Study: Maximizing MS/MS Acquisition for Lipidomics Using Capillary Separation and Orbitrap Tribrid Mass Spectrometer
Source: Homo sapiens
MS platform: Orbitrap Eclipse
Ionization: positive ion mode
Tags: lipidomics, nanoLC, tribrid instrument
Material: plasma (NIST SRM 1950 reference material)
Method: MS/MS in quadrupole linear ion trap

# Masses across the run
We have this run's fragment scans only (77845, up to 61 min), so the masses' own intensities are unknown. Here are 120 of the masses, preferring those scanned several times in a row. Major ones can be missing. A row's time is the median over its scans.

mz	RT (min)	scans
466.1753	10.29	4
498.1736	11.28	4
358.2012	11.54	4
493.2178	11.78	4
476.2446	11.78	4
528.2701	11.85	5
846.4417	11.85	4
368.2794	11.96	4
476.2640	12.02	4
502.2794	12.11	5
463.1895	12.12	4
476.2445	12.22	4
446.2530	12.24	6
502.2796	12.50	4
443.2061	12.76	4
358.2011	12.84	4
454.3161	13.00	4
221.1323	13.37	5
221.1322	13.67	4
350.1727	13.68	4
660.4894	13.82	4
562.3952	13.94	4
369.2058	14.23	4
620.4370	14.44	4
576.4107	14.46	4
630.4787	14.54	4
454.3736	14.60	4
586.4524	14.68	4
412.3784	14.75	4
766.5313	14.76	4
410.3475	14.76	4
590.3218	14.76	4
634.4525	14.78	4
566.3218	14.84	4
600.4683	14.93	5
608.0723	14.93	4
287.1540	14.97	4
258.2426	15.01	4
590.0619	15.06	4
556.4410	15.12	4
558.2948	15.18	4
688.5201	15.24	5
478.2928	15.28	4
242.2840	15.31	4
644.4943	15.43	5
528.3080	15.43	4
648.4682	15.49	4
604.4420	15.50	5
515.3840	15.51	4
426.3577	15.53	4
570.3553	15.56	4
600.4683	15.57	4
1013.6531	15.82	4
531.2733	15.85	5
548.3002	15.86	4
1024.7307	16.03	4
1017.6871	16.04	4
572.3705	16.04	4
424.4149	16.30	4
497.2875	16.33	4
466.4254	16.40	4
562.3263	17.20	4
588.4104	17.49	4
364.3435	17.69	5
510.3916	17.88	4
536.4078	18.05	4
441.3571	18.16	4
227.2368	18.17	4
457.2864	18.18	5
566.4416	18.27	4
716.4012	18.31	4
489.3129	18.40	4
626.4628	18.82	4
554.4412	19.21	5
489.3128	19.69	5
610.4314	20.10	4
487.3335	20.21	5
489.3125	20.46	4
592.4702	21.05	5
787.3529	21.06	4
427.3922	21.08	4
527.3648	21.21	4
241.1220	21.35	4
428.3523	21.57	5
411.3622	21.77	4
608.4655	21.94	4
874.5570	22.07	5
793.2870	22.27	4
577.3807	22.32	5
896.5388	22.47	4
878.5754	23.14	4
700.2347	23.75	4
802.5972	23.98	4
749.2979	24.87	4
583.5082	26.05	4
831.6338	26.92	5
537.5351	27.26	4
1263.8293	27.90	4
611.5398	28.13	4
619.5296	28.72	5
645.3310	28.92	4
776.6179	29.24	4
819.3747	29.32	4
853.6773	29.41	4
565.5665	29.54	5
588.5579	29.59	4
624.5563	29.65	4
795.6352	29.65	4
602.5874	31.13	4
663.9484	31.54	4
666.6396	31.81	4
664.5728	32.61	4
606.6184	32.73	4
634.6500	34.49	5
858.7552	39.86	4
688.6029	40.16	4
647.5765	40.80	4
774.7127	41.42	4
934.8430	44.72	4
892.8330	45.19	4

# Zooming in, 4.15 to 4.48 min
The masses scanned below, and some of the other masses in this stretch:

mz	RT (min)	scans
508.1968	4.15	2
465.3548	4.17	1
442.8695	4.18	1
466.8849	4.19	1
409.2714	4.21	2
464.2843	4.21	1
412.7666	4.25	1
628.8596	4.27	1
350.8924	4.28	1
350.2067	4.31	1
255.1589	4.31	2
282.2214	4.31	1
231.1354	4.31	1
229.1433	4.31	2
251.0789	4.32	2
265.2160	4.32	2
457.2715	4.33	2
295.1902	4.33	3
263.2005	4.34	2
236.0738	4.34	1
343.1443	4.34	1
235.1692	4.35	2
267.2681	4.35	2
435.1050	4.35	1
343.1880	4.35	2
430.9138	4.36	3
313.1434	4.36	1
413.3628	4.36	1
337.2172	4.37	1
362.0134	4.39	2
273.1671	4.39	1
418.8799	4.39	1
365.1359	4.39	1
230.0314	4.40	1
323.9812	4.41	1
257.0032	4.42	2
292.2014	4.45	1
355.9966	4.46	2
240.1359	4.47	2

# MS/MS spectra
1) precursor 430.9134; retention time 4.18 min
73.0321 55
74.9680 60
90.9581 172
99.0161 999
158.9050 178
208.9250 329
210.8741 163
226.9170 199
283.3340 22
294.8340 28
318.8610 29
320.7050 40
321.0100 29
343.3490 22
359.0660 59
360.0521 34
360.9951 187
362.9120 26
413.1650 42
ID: Reads as salt cluster ion. This scan alone may not settle the call. Confidence 0.78.

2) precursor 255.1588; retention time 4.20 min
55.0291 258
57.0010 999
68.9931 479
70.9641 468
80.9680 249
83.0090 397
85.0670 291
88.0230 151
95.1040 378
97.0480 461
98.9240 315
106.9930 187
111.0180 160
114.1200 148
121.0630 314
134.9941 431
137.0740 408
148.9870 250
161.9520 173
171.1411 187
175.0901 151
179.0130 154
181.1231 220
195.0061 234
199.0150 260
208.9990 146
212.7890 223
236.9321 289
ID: No confident match or formula.

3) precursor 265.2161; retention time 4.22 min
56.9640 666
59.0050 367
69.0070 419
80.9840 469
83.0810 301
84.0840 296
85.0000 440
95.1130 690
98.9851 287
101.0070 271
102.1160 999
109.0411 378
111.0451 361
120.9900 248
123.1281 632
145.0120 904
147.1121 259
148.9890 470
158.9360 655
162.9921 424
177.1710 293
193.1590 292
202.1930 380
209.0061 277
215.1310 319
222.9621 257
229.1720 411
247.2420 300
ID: Unknown.

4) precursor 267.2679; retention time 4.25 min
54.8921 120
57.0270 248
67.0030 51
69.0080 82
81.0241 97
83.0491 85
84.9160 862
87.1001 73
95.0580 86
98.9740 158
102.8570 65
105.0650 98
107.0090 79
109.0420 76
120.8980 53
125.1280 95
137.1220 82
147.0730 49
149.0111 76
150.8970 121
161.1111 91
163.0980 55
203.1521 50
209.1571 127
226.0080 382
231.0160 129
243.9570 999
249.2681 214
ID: Unassigned.

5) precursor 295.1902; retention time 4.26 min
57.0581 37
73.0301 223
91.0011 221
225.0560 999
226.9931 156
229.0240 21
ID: Reads as siloxane background ion. This scan alone may not settle the call. Confidence 0.93.

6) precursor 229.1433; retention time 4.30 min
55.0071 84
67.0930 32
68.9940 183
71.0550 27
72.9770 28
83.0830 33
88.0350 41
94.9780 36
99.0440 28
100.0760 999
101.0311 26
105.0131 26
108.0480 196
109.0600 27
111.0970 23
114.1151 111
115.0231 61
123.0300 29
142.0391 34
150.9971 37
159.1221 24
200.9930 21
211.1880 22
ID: Best ion formula, uncertain: C12H21O4+. Another ion of the same compound would help confirm this. Much of the strong signal is not assigned to this ion.

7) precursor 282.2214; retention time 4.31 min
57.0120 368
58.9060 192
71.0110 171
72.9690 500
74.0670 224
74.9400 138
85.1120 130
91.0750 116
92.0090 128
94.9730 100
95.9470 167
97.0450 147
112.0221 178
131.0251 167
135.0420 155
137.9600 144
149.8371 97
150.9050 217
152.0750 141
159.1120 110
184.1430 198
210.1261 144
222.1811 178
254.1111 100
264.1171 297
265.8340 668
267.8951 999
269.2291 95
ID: Unassigned.

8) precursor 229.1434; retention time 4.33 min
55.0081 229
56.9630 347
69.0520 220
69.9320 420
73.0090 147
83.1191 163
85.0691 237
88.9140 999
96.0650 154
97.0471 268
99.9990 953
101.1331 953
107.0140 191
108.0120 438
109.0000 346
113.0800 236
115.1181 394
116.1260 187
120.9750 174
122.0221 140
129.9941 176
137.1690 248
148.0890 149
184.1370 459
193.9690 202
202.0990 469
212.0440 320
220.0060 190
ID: Best ion formula, uncertain: C12H21O4+. Another ion of the same compound would help confirm this. Much of the strong signal is not assigned to this ion.

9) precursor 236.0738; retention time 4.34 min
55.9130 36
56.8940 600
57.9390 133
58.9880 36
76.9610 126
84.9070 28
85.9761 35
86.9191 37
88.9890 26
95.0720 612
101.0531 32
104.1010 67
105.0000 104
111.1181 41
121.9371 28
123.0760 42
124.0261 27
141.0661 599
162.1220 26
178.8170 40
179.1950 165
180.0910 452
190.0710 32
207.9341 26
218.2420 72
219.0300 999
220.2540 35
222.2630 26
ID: Best ion formula, uncertain: C12H14NO2S+. This scan alone may not settle the call. Much of the strong signal is not assigned to this ion.

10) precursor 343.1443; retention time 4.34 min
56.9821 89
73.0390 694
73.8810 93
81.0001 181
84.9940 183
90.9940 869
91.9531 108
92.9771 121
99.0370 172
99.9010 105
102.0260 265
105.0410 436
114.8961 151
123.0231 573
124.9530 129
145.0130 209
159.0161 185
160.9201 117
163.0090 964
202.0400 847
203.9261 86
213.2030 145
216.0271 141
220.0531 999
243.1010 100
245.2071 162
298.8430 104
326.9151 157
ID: Unassigned.

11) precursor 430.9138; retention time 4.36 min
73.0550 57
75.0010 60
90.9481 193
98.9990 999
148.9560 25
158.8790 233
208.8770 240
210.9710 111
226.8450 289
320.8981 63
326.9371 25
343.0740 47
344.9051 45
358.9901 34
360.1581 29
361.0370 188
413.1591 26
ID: Reads as salt cluster ion. This scan alone may not settle the call. Confidence 0.78.

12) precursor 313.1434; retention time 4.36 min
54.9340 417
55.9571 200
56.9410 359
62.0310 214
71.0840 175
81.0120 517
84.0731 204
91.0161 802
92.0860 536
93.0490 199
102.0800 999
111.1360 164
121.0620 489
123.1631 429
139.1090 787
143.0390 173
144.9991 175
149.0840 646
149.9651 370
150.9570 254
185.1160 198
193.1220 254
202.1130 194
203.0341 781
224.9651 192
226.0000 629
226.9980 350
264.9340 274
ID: Best ion formula, uncertain: C19H21O4+. Much of the strong signal is not assigned to this ion.

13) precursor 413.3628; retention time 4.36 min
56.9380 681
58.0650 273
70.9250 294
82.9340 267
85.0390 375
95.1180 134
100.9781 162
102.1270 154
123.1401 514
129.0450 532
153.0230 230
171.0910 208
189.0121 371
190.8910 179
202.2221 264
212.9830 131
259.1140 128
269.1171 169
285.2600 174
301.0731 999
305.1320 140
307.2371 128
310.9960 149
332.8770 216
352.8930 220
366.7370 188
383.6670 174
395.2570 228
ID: Unassigned.

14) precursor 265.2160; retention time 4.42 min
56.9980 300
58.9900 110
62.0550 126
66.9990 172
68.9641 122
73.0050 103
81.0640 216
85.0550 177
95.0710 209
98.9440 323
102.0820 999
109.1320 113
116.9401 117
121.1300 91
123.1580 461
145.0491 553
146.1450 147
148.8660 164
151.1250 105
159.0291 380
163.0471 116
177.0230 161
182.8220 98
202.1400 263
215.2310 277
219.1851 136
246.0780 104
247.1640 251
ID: No confident match or formula.

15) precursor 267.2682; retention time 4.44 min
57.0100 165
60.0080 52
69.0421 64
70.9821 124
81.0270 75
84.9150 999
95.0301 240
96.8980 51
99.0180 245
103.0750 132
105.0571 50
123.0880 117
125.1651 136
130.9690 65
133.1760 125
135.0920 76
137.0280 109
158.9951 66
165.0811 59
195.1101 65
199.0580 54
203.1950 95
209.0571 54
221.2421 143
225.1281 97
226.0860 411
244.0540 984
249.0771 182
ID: No annotation.

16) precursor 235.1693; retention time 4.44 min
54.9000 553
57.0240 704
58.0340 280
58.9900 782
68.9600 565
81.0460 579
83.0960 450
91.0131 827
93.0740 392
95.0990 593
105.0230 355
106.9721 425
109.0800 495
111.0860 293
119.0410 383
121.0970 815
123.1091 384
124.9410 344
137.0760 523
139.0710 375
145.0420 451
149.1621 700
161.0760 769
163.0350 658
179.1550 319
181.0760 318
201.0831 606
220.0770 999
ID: Best ion formula, uncertain: C15H23O2+. Much of the strong signal is not assigned to this ion.

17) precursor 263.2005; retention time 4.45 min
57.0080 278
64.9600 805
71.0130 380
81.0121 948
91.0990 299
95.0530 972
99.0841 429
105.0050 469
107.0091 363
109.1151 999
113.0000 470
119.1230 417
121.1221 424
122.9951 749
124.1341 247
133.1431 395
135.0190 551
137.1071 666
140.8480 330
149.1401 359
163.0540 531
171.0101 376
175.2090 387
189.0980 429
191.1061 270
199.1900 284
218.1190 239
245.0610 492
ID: Best ion formula, uncertain: C17H27O2+. Much of the strong signal is not assigned to this ion.

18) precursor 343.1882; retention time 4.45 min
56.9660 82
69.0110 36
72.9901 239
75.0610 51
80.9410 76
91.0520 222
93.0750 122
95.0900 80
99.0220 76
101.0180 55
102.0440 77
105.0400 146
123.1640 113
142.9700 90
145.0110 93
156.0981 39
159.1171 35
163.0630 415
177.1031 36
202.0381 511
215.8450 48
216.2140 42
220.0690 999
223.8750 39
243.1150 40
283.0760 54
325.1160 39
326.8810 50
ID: Best ion formula, uncertain: C19H28NaO4+. Confidence 0.54.
Fragment ions:
- m/z 220.0690 C10H13NaO4+•

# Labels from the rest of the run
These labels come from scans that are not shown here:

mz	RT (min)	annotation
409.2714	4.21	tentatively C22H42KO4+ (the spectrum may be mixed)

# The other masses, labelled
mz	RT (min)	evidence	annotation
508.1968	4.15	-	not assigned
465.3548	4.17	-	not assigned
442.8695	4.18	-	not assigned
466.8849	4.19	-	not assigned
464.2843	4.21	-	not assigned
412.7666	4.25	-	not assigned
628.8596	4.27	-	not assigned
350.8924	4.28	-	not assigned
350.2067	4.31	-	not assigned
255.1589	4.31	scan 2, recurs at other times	not assigned (perhaps background, or a peak's tail)
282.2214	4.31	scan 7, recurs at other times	not assigned (perhaps background, or a peak's tail)
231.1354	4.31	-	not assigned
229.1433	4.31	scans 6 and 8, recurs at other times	tentatively C12H21O4+ (the spectrum may be mixed) (perhaps background, or a peak's tail)
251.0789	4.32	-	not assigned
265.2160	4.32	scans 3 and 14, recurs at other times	not assigned (perhaps background, or a peak's tail)
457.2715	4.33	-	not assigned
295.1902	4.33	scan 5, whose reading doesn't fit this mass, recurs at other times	not assigned (perhaps background, or a peak's tail)
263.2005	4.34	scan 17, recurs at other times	tentatively C17H27O2+ (the spectrum may be mixed) (perhaps background, or a peak's tail)
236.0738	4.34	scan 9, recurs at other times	tentatively C12H14NO2S+ (the spectrum may be mixed) (perhaps background, or a peak's tail)
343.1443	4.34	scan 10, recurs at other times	not assigned (perhaps background, or a peak's tail)
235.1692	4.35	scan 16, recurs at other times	tentatively C15H23O2+ (the spectrum may be mixed) (perhaps background, or a peak's tail)
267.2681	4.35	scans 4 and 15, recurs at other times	not assigned (perhaps background, or a peak's tail)
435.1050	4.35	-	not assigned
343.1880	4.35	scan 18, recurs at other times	tentatively C19H28NaO4+ (perhaps background, or a peak's tail)
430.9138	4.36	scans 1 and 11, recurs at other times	probably a salt cluster ion (perhaps background, or a peak's tail)
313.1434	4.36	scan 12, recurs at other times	tentatively C19H21O4+ (the spectrum may be mixed) (perhaps background, or a peak's tail)
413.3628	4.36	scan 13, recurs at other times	not assigned (perhaps background, or a peak's tail)
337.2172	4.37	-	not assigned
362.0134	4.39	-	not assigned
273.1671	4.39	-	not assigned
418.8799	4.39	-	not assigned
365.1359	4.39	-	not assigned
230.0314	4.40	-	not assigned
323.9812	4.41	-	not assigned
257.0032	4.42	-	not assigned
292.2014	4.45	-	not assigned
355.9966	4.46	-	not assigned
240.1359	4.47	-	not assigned